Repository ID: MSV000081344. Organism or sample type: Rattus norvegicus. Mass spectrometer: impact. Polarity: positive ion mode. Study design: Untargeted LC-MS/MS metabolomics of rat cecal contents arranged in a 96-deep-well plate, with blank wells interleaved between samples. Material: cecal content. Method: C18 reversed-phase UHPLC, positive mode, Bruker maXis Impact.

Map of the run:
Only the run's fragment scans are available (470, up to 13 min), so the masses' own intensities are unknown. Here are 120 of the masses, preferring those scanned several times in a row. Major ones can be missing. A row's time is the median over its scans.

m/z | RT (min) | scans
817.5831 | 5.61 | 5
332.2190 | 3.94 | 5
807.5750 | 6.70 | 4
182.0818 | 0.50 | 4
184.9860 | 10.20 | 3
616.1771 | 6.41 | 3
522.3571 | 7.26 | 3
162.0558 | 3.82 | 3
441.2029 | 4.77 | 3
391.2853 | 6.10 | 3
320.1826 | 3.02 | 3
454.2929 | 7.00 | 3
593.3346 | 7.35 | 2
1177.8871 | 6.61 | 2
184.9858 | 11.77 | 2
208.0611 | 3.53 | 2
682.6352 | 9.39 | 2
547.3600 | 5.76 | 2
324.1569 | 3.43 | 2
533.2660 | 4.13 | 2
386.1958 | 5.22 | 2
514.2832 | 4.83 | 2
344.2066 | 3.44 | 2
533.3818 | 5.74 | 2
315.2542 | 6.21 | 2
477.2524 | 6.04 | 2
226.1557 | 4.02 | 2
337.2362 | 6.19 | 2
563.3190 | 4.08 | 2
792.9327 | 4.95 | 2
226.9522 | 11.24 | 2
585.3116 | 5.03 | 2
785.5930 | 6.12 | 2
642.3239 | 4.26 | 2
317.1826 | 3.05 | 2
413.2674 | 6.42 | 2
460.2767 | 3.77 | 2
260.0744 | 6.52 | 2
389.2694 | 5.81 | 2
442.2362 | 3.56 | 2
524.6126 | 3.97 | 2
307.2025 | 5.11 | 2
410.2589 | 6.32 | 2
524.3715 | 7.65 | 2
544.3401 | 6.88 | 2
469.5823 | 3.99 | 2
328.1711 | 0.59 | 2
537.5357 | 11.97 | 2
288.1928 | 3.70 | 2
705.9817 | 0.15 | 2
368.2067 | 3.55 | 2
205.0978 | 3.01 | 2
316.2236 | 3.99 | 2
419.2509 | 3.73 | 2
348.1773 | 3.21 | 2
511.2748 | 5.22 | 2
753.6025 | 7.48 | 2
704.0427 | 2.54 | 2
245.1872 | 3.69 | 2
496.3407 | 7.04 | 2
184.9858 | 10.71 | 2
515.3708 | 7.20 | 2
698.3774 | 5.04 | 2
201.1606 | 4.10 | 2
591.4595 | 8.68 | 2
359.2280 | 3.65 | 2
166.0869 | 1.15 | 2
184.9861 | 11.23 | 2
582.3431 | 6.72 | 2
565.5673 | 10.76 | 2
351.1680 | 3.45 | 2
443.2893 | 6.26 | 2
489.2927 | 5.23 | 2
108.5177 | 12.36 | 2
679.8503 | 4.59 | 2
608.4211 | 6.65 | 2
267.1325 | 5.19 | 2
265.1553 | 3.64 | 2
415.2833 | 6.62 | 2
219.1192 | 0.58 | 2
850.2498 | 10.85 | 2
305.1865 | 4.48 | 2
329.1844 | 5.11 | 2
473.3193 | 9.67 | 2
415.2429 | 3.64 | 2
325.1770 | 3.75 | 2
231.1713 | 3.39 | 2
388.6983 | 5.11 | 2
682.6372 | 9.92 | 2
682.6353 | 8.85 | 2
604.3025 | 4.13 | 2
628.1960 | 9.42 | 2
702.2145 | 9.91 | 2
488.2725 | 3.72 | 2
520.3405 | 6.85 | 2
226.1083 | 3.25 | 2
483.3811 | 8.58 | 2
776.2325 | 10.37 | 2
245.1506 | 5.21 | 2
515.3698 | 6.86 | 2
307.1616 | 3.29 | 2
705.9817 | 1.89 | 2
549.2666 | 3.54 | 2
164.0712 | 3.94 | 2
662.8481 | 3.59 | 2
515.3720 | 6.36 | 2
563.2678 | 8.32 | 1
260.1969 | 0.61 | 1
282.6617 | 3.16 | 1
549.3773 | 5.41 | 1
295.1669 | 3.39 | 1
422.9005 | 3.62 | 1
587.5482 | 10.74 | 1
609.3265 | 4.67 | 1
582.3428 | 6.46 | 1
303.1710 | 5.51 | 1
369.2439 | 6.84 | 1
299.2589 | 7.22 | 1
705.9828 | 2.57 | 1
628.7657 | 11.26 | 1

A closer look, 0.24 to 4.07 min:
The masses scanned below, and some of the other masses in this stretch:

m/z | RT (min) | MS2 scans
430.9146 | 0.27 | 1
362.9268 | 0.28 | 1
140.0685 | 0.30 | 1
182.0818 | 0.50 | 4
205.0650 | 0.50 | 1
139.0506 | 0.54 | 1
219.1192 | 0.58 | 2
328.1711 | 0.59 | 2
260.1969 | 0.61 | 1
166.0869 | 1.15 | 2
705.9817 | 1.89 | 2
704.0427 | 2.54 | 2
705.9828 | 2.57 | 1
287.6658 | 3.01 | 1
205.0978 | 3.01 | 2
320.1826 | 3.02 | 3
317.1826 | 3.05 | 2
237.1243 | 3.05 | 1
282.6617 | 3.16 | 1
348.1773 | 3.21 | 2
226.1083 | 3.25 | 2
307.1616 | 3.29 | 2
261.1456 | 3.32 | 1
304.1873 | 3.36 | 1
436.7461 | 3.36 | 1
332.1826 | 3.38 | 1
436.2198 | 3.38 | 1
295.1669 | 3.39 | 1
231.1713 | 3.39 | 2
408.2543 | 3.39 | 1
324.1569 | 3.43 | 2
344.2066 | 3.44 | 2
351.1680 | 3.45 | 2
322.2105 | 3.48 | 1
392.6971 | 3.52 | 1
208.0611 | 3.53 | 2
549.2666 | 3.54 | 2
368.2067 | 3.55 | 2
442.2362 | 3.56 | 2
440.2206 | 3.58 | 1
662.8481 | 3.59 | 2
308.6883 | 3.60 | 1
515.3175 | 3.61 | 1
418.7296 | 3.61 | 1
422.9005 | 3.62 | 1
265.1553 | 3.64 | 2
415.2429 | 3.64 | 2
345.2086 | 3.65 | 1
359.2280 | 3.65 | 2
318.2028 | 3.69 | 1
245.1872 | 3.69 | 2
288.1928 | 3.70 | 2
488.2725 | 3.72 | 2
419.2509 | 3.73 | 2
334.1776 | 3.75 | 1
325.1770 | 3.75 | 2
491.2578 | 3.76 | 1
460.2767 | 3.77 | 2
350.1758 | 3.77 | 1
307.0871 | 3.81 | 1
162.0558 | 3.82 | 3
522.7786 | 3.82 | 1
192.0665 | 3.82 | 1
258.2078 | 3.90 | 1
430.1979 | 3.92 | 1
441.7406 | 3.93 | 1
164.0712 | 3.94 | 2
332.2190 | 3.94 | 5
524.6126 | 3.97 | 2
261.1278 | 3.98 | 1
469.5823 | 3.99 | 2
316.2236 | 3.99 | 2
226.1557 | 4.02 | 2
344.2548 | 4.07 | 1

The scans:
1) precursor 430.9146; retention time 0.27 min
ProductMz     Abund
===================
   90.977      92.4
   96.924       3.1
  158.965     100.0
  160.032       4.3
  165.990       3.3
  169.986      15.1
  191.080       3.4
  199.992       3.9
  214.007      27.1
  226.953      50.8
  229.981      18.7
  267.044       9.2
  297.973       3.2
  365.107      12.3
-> Reads as salt cluster ion.

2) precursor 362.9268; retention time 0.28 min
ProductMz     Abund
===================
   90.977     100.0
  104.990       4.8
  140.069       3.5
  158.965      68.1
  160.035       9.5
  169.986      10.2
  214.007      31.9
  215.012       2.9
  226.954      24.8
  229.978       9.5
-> Reads as salt cluster ion.

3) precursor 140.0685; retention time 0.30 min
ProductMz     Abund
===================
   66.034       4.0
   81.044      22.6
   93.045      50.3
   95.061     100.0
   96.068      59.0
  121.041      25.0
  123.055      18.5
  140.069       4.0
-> Small ions: 95.061 C5H7N2+, 93.045 C5H5N2+, 81.044 C4H5N2+. No formula scored well. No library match.

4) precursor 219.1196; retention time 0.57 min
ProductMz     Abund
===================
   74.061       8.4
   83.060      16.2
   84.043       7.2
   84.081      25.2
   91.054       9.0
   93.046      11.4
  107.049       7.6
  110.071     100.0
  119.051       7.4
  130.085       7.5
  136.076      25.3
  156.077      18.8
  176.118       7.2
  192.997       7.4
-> Small ions: 91.054 C7H7+, 83.060 C4H7N2+. No formula scored well. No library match.

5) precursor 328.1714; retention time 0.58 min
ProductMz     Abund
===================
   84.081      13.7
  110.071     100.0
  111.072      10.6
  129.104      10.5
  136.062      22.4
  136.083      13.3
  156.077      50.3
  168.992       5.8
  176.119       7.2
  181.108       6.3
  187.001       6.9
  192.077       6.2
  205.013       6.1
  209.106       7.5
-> Small ions: 110.071 C5H8N3+, 84.081 C5H10N+. Possible markers: 110.071 (histidine immonium). No formula scored well. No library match.

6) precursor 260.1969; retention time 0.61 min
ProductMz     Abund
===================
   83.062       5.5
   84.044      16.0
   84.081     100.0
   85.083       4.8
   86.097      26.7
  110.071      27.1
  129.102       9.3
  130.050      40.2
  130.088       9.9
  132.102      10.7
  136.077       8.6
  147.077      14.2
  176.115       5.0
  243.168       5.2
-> Ion C12H26N3O3+, likely [M+H]+ of C12H25N3O3; structure open. Class: Carboxylic acids and derivatives.
Ranked candidates for C12H25N3O3 [M+H]+:
- Lysyl-Isoleucine, CCC(C)C(NC(=O)C(N)CCCCN)C(=O)O 0.09
- isoleucyl-lysine, CCC(C)C(N)C(=O)NC(CCCCN)C(=O)O 0.05
- H-Lys-Leu-OH, CC(C)CC(NC(=O)C(N)CCCCN)C(=O)O 0.05
- 6-amino-2-(2-aminohexanoylamino)hexanoic acid, CCCCC(N)C(=O)NC(CCCCN)C(=O)O 0.03
- none of these 0.78
Peaks:
- 147.077: C5H11N2O3+
- 132.102: C6H14NO2+
- 130.050: C5H8NO3+
- 129.102: C6H13N2O+
- 110.071: C5H8N3+
- 86.097: C5H12N+
- 84.081: C5H10N+
- 84.044: C4H6NO+

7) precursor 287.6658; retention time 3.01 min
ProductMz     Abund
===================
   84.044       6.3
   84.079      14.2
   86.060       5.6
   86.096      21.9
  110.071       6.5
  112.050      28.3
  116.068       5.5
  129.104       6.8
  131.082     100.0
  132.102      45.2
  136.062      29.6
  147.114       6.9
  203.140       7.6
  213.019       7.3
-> Small ions: 86.060 C4H8NO+, 84.044 C4H6NO+. No formula scored well. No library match.

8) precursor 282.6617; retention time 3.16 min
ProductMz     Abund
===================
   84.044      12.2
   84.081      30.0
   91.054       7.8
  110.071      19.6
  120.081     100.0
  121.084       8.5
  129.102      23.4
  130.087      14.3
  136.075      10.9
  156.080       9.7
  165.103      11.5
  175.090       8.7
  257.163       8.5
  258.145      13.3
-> No formula scored well. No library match.

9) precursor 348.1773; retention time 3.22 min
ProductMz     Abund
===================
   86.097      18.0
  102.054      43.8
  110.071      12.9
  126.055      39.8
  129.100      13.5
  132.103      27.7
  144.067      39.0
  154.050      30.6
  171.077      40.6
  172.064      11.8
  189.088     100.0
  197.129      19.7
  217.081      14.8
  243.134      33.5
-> Ion C14H26N3O7+, likely [M+H]+ of C14H25N3O7; structure open.
Ranked candidates for C14H25N3O7 [M+H]+:
- Ser-Glu-Leu, CC(C)CC(NC(=O)C(CCC(=O)O)NC(=O)C(N)CO)C(=O)O 0.12
- Ser-Glu-Ile, CCC(C)C(NC(=O)C(CCC(=O)O)NC(=O)C(N)CO)C(=O)O 0.10
- none of these 0.78
Peaks:
- 243.134: C11H19N2O4+
- 197.129: C10H17N2O2+
- 189.088: C7H13N2O4+
- 172.064: C10H8N2O+•
- 171.077: C7H11N2O3+
- 154.050: C7H8NO3+
- 132.103: C6H14NO2+
- 126.055: C6H8NO2+
- 110.071: C5H8N3+
- 86.097: C5H12N+

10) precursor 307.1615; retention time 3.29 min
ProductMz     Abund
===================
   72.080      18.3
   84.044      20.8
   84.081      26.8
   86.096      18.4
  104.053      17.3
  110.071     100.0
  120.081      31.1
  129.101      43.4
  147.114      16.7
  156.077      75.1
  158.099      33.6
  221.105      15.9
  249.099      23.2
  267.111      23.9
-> Small ions: 120.081 C8H10N+, 86.096 C5H12N+, 84.081 C5H10N+, 84.044 C4H6NO+, 72.080 C4H10N+. Possible markers: 120.081 (phenylalanine immonium), 86.096 (leucine or isoleucine immonium), 84.081 (lysine or pipecolate immonium). No formula scored well. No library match.

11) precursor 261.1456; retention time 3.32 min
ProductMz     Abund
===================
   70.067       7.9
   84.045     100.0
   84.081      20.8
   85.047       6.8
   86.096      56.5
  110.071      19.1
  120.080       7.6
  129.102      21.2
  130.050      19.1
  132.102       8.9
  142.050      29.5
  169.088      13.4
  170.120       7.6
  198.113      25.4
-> Likely gamma-Glutamylleucine, CC(C)CC(NC(=O)CCC(N)C(=O)O)C(=O)O or a close isomer (C11H20N2O5, [M+H]+). Class: Carboxylic acids and derivatives.
Ranked candidates for C11H20N2O5 [M+H]+:
- gamma-Glutamylleucine, CC(C)CC(NC(=O)CCC(N)C(=O)O)C(=O)O 0.46
- gamma-Glu-Ile, CCC(C)C(NC(=O)CCC(N)C(=O)O)C(=O)O 0.05
- CC(C)CC(NC(CCC(N)=O)C(=O)O)C(=O)O 0.04
- Glu-Leu, CC(C)CC(NC(=O)C(N)CCC(=O)O)C(=O)O 0.03
- none of these 0.42
Peaks:
- 198.113: C10H16NO3+ (loss of CH5NO2)
- 142.050: C6H8NO3+
- 132.102: C6H14NO2+
- 130.050: C5H8NO3+
- 129.102: C6H13N2O+
- 84.081: C5H10N+
- 84.045: C4H6NO+

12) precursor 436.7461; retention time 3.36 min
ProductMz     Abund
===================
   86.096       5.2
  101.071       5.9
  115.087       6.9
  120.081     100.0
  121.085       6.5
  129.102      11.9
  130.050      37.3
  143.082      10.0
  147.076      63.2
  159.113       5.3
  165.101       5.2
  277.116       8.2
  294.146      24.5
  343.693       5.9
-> Small ions: 147.076 C5H11N2O3+, 130.050 C5H8NO3+, 120.081 C8H10N+, 115.087 C5H11N2O+, 101.071 C4H9N2O+, 86.096 C5H12N+. Possible markers: 120.081 (phenylalanine immonium). No formula scored well. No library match.

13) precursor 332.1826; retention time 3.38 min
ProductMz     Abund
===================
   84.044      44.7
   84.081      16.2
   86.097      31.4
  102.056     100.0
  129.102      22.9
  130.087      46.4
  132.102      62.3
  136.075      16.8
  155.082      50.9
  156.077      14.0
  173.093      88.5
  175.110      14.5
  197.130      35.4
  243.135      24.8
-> Ion C14H26N3O6+, likely [M+H]+ of C14H25N3O6; structure open.
Peaks:
- 243.135: C11H19N2O4+ (loss of C3H7NO2)
- 197.130: C10H17N2O2+
- 175.110: C10H13N3+•
- 173.093: C7H13N2O3+
- 156.077: C6H10N3O2+
- 155.082: C7H11N2O2+
- 136.075: C8H10NO+
- 132.102: C6H14NO2+
- 130.087: C6H12NO2+
- 129.102: C6H13N2O+
- 102.056: C4H8NO2+
- 86.097: C5H12N+
- 84.081: C5H10N+
- 84.044: C4H6NO+

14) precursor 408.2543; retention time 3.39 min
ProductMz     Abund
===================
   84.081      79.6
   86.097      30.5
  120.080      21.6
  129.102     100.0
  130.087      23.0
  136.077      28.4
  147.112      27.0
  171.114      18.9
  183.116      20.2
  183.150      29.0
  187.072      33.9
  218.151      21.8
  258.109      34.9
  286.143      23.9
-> Small ions: 147.112 C6H15N2O2+, 136.077 C8H10NO+, 120.080 C8H10N+, 86.097 C5H12N+, 84.081 C5H10N+. Possible markers: 136.077 (tyrosine immonium), 120.080 (phenylalanine immonium), 86.097 (leucine or isoleucine immonium). No formula scored well. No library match.

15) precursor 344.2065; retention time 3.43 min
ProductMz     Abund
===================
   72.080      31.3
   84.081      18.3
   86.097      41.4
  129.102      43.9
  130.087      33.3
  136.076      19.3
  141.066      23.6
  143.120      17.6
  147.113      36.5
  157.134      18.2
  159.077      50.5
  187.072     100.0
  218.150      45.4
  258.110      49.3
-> Small ions: 157.134 C8H17N2O+, 147.113 C6H15N2O2+, 86.097 C5H12N+, 84.081 C5H10N+, 72.080 C4H10N+. Possible markers: 86.097 (leucine or isoleucine immonium), 84.081 (lysine or pipecolate immonium). No formula scored well. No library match.

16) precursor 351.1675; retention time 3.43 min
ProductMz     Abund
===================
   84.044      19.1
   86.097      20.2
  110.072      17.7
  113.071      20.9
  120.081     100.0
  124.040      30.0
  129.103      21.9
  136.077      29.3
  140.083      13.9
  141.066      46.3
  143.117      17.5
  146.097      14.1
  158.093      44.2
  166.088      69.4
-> Likely Asn-Ala-Phe, CC(NC(=O)C(N)CC(N)=O)C(=O)NC(Cc1ccccc1)C(=O)O or a close isomer (C16H22N4O5, [M+H]+). Class: Polypeptides.
Peaks:
- 166.088: C9H12NO2+
- 158.093: C6H12N3O2+
- 146.097: C10H12N+
- 143.117: C7H15N2O+
- 141.066: C6H9N2O2+
- 136.077: C8H10NO+
- 129.103: C6H13N2O+
- 124.040: C6H6NO2+
- 120.081: C8H10N+
- 113.071: C5H9N2O+
- 110.072: C5H8N3+
- 86.097: C5H12N+
- 84.044: C4H6NO+

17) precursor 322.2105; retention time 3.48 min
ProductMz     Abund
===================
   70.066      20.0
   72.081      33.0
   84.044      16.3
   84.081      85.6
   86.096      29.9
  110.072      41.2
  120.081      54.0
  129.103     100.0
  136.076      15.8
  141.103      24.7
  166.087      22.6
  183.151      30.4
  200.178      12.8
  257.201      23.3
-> Small ions: 141.103 C7H13N2O+, 129.103 C6H13N2O+, 120.081 C8H10N+, 86.096 C5H12N+, 84.081 C5H10N+, 84.044 C4H6NO+, 72.081 C4H10N+, 70.066 C4H8N+. Possible markers: 120.081 (phenylalanine immonium), 86.096 (leucine or isoleucine immonium), 84.081 (lysine or pipecolate immonium). No formula scored well. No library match.

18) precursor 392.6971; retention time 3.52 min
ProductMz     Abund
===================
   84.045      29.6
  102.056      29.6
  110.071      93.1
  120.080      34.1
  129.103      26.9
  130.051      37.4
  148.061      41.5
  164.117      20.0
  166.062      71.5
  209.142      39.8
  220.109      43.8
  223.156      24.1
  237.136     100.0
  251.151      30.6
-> Small ions: 130.051 C5H8NO3+, 120.080 C8H10N+, 102.056 C4H8NO2+, 84.045 C4H6NO+. Possible markers: 120.080 (phenylalanine immonium), 84.045 (glutamate or glutamine fragment). No formula scored well. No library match.

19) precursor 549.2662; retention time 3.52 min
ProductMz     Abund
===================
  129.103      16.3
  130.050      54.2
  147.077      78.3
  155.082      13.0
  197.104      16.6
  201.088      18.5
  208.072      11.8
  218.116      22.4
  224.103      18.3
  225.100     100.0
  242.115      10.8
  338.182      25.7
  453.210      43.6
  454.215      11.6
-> Small ions: 147.077 C5H11N2O3+, 130.050 C5H8NO3+, 129.103 C6H13N2O+. No formula scored well. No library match.

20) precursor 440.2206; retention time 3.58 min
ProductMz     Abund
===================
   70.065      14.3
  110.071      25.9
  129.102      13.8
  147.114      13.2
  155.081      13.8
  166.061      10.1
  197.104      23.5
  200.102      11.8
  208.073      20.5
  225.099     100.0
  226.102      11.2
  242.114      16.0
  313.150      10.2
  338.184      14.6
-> Small ions: 110.071 C5H8N3+, 70.065 C4H8N+. Possible markers: 110.071 (histidine immonium). Ranked ion formulas (unconfirmed): C24H30N3O5+, score 0.08. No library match.

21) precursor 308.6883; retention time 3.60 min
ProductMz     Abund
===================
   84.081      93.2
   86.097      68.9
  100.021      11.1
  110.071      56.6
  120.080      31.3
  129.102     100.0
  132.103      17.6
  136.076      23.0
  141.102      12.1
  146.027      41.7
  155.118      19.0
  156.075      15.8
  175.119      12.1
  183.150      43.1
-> Small ions: 86.097 C5H12N+, 84.081 C5H10N+. Possible markers: 86.097 (leucine or isoleucine immonium), 84.081 (lysine or pipecolate immonium). No formula scored well. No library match.

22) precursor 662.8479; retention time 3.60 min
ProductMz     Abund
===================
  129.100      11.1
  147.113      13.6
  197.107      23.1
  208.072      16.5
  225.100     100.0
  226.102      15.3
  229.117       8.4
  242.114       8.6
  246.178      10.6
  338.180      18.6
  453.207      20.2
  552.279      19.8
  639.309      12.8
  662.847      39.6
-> Small ions: 147.113 C6H15N2O2+. No formula scored well. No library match.

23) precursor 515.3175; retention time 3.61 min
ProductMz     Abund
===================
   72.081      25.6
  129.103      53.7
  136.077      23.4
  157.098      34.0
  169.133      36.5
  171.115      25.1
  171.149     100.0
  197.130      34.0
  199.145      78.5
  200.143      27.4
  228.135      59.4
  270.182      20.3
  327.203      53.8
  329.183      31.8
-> Ion C23H43N6O7+, likely [M+H]+ of C23H42N6O7; structure open.
Ranked candidates for C23H42N6O7 [M+H]+:
- CC(NC(=O)C(NC(=O)CNC(=O)C(C)NC(=O)C(NC(=O)C(N)C(C)C)C(C)C)C(C)C)C(=O)O (in silico) 0.17
- none of these 0.83
Peaks:
- 329.183: C14H25N4O5+
- 327.203: C15H27N4O4+
- 270.182: C13H24N3O3+
- 228.135: C10H18N3O3+
- 200.143: C14H18N+
- 199.145: C10H19N2O2+
- 197.130: C10H17N2O2+
- 171.149: C9H19N2O+
- 169.133: C9H17N2O+
- 157.098: C7H13N2O2+
- 136.077: C8H10NO+
- 129.103: C6H13N2O+
- 72.081: C4H10N+

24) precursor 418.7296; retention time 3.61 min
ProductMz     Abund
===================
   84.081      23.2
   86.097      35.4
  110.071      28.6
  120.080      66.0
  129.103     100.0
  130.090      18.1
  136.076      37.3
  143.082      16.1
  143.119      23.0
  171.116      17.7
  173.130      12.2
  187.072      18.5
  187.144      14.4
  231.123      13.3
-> Small ions: 143.119 C7H15N2O+, 120.080 C8H10N+, 86.097 C5H12N+, 84.081 C5H10N+. Possible markers: 120.080 (phenylalanine immonium), 86.097 (leucine or isoleucine immonium), 84.081 (lysine or pipecolate immonium). No formula scored well. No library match.

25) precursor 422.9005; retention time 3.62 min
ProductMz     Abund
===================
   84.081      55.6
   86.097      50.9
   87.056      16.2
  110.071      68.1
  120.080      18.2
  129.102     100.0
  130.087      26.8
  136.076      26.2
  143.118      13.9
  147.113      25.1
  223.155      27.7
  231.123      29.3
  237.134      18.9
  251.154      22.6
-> Small ions: 147.113 C6H15N2O2+, 136.076 C8H10NO+, 130.087 C6H12NO2+, 110.071 C5H8N3+, 87.056 C3H7N2O+, 86.097 C5H12N+, 84.081 C5H10N+. Possible markers: 136.076 (tyrosine immonium), 110.071 (histidine immonium), 86.097 (leucine or isoleucine immonium). No formula scored well. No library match.

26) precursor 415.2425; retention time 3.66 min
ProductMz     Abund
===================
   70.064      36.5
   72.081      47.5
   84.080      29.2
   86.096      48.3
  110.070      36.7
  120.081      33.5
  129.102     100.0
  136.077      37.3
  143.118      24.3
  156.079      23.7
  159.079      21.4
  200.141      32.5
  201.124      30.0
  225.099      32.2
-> Small ions: 120.081 C8H10N+, 86.096 C5H12N+, 84.080 C5H10N+, 72.081 C4H10N+, 70.064 C4H8N+. Possible markers: 120.081 (phenylalanine immonium), 86.096 (leucine or isoleucine immonium), 84.080 (lysine or pipecolate immonium). No formula scored well. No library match.

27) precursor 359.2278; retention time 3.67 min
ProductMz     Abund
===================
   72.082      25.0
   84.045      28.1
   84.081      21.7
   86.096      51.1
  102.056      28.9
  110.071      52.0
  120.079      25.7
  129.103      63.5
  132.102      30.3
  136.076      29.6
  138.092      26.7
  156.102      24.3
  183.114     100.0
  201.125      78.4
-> Ion C16H31N4O5+, likely [M+H]+ of C16H30N4O5; structure open.
Peaks:
- 201.125: C9H17N2O3+
- 183.114: C9H15N2O2+
- 156.102: C8H14NO2+
- 138.092: C8H12NO+
- 136.076: C8H10NO+
- 132.102: C6H14NO2+
- 129.103: C6H13N2O+
- 110.071: C5H8N3+
- 102.056: C4H8NO2+
- 86.096: C5H12N+
- 84.081: C5H10N+
- 84.045: C4H6NO+
- 72.082: C4H10N+

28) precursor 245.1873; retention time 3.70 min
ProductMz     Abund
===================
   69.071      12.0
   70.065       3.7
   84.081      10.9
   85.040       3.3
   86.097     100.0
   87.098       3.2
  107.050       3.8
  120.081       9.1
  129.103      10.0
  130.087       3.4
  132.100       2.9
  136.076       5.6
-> Tentatively Leucylleucine, CC(C)CC(N)C(=O)NC(CC(C)C)C(=O)O or a related isomer (C12H24N2O3, [M+H]+). Class: Carboxylic acids and derivatives.
Ranked candidates for C12H24N2O3 [M+H]+:
- Leucylleucine, CC(C)CC(N)C(=O)NC(CC(C)C)C(=O)O 0.12
- Isoleucylisoleucine, CCC(C)C(N)C(=O)NC(C(=O)O)C(C)CC 0.06
- H-Leu-Ile-OH, CCC(C)C(NC(=O)C(N)CC(C)C)C(=O)O 0.06
- H-Ile-Leu-OH, CCC(C)C(N)C(=O)NC(CC(C)C)C(=O)O 0.03
- none of these 0.73
Peaks:
- 129.103: C6H13N2O+
- 120.081: C8H10N+
- 86.097: C5H12N+
- 84.081: C5H10N+

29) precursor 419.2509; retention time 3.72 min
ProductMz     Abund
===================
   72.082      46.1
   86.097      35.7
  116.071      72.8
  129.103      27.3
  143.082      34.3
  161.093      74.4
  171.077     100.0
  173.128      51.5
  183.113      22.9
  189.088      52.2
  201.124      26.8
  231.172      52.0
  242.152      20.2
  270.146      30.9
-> Tentatively CC(C)CC(NC(=O)C(NC(=O)C(NC(=O)C(N)CO)C(C)O)C(C)C)C(=O)O or a related isomer (C18H34N4O7, [M+H]+). Class: Carboxylic acids and derivatives.
Ranked candidates for C18H34N4O7 [M+H]+:
- CC(C)CC(NC(=O)C(NC(=O)C(NC(=O)C(N)CO)C(C)O)C(C)C)C(=O)O 0.22
- CCC(C)C(NC(=O)C(NC(=O)C(NC(=O)C(N)CO)C(C)O)C(C)C)C(=O)O (in silico) 0.04
- none of these 0.74
Peaks:
- 270.146: C12H20N3O4+
- 231.172: C11H23N2O3+
- 201.124: C9H17N2O3+
- 189.088: C7H13N2O4+
- 183.113: C9H15N2O2+
- 173.128: C8H17N2O2+
- 171.077: C7H11N2O3+
- 161.093: C6H13N2O3+
- 143.082: C6H11N2O2+
- 129.103: C6H13N2O+
- 116.071: C5H10NO2+
- 86.097: C5H12N+
- 72.082: C4H10N+

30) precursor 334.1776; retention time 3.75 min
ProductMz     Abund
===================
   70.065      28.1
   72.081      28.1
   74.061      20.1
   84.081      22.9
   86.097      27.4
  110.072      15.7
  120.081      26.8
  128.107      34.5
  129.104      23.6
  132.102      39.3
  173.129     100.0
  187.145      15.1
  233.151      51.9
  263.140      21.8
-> Ion C17H24N3O4+, likely [M+H]+ of C17H23N3O4; structure open. A better scan would help confirm this.
Ranked candidates for C17H23N3O4 [M+H]+:
- Ala-Pro-Phe, CC(N)C(=O)N1CCCC1C(=O)NC(Cc1ccccc1)C(=O)O 0.25
- Ala-Phe-Pro, CC(N)C(=O)NC(Cc1ccccc1)C(=O)N1CCCC1C(=O)O 0.03
- none of these 0.72
Peaks:
- 263.140: C14H19N2O3+ (loss of C3H5NO)
- 187.145: C9H19N2O2+
- 173.129: C8H17N2O2+
- 132.102: C6H14NO2+
- 128.107: C7H14NO+
- 120.081: C8H10N+
- 110.072: C5H8N3+
- 86.097: C5H12N+
- 84.081: C5H10N+
- 72.081: C4H10N+
- 70.065: C4H8N+

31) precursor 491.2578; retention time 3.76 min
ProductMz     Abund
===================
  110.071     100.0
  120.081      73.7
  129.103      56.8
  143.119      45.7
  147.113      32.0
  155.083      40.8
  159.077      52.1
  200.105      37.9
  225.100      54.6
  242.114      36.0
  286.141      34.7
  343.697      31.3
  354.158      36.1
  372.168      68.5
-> Small ions: 147.113 C6H15N2O2+, 143.119 C7H15N2O+, 129.103 C6H13N2O+, 120.081 C8H10N+. Possible markers: 120.081 (phenylalanine immonium). No formula scored well. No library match.

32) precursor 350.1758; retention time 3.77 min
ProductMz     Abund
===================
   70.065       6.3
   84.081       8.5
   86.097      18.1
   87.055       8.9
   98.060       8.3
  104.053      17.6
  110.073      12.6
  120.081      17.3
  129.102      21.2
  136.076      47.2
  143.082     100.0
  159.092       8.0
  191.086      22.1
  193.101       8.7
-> Tentatively Ser-Met-Leu, CSCCC(NC(=O)C(N)CO)C(=O)NC(CC(C)C)C(=O)O or a related isomer (C14H27N3O5S, [M+H]+). Class: Carboxylic acids and derivatives.
Ranked candidates for C14H27N3O5S [M+H]+:
- Ser-Met-Leu, CSCCC(NC(=O)C(N)CO)C(=O)NC(CC(C)C)C(=O)O 0.10
- Ser-Met-Ile, CCC(C)C(NC(=O)C(CCSC)NC(=O)C(N)CO)C(=O)O 0.05
- none of these 0.85
Peaks:
- 193.101: C7H17N2O2S+
- 191.086: C7H15N2O2S+
- 159.092: C10H11N2+
- 143.082: C6H11N2O2+
- 136.076: C8H10NO+
- 129.102: C6H13N2O+
- 120.081: C8H10N+
- 104.053: C4H10NS+
- 98.060: C5H8NO+
- 87.055: C3H7N2O+
- 86.097: C5H12N+
- 84.081: C5H10N+
- 70.065: C4H8N+

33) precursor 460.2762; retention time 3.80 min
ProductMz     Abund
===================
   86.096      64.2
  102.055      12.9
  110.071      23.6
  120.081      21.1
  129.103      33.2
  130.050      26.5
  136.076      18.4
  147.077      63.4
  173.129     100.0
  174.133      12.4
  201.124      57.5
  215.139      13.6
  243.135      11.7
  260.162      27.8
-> Ion C20H38N5O7+, likely [M+H]+ of C20H37N5O7; structure open.
Peaks:
- 260.162: C11H22N3O4+
- 243.135: C11H19N2O4+
- 215.139: C10H19N2O3+
- 201.124: C9H17N2O3+
- 173.129: C8H17N2O2+
- 147.077: C5H11N2O3+
- 136.076: C8H10NO+
- 130.050: C5H8NO3+
- 129.103: C6H13N2O+
- 120.081: C8H10N+
- 110.071: C5H8N3+
- 102.055: C4H8NO2+
- 86.096: C5H12N+

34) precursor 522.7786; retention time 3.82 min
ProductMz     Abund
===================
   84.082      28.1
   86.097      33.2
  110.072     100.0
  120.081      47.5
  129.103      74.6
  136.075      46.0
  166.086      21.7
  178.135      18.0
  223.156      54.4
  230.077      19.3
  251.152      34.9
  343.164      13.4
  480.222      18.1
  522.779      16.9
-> Small ions: 129.103 C6H13N2O+, 120.081 C8H10N+, 86.097 C5H12N+, 84.082 C5H10N+. Possible markers: 120.081 (phenylalanine immonium), 86.097 (leucine or isoleucine immonium), 84.082 (lysine or pipecolate immonium). No formula scored well. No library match.

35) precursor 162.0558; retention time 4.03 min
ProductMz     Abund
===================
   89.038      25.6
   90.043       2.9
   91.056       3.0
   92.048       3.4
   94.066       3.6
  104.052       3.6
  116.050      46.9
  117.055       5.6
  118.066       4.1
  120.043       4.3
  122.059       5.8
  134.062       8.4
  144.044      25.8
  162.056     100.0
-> Ion formula C9H8NO2+; adduct and structure open. A better scan would help confirm this.
Peaks:
- 162.056: C9H8NO2+ (precursor)
- 144.044: C9H6NO+ (loss of H2O)
- 118.066: C8H8N+ (loss of CO2)
- 116.050: C8H6N+ (loss of CH2O2)
- 89.038: C7H5+ (loss of C2H3NO2)

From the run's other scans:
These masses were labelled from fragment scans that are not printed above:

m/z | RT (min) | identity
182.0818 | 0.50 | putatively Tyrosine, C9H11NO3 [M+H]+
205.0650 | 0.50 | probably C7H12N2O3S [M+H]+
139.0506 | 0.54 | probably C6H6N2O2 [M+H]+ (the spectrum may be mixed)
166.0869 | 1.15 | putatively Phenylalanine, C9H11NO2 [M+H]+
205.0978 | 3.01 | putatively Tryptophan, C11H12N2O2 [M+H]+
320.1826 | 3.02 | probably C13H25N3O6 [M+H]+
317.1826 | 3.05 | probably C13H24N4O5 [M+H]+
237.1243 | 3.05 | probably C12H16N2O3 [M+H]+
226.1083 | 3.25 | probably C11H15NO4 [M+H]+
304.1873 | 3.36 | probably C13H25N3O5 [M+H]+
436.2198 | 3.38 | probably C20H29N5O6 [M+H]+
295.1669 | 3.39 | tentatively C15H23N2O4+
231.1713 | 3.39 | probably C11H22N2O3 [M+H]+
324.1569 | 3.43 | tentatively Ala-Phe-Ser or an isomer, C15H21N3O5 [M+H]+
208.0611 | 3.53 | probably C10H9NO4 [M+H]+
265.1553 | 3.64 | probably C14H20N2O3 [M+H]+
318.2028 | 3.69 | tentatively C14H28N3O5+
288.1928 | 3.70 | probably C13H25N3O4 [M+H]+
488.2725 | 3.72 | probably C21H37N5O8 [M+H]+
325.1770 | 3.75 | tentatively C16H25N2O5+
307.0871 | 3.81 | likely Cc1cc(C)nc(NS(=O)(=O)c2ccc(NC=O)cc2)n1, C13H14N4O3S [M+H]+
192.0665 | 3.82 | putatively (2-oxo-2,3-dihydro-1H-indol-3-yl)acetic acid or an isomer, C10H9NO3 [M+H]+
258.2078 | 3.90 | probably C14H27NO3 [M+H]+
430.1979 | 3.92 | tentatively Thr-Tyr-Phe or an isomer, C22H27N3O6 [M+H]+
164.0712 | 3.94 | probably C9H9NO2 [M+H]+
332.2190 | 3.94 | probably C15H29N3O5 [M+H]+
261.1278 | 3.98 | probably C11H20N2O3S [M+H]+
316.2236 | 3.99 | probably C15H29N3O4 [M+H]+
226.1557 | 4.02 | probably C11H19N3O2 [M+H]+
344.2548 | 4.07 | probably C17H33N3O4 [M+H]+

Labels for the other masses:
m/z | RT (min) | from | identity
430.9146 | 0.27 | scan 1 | probably a salt cluster ion
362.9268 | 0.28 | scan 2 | probably a salt cluster ion
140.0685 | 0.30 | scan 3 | unassigned
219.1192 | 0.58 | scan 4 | unassigned
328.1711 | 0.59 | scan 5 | unassigned
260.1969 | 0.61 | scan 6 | probably C12H25N3O3 [M+H]+
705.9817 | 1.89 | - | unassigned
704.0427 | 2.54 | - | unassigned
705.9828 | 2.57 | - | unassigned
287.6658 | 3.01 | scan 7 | unassigned
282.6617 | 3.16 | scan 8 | unassigned
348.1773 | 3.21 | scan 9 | probably C14H25N3O7 [M+H]+
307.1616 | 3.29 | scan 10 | unassigned
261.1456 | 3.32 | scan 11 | likely gamma-Glutamylleucine or an isomer, C11H20N2O5 [M+H]+
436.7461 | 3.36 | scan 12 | unassigned
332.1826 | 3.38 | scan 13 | probably C14H25N3O6 [M+H]+
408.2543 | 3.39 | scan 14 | unassigned
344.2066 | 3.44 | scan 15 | unassigned
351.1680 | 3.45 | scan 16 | likely Asn-Ala-Phe or an isomer, C16H22N4O5 [M+H]+
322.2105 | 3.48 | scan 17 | unassigned
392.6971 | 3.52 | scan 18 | unassigned
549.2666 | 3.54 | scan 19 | unassigned
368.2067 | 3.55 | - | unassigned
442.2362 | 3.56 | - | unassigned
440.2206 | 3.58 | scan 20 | unassigned
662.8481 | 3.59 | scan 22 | unassigned
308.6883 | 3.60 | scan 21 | unassigned
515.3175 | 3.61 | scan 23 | probably C23H42N6O7 [M+H]+
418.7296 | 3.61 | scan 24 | unassigned
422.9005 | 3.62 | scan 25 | unassigned
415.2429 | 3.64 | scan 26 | unassigned
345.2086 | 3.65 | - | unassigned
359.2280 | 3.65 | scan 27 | probably C16H30N4O5 [M+H]+
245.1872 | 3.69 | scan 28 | tentatively Leucylleucine or an isomer, C12H24N2O3 [M+H]+
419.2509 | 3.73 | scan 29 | tentatively CC(C)CC(NC(=O)C(NC(=O)C(NC(=O)C(N)CO)C(C)O)C(C)C)C(=O)O or an isomer, C18H34N4O7 [M+H]+
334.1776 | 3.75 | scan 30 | probably C17H23N3O4 [M+H]+
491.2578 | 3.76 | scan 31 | unassigned
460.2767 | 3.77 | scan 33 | probably C20H37N5O7 [M+H]+
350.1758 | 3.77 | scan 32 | tentatively Ser-Met-Leu or an isomer, C14H27N3O5S [M+H]+
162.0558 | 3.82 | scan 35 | probably C9H8NO2+
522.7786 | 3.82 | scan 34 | unassigned
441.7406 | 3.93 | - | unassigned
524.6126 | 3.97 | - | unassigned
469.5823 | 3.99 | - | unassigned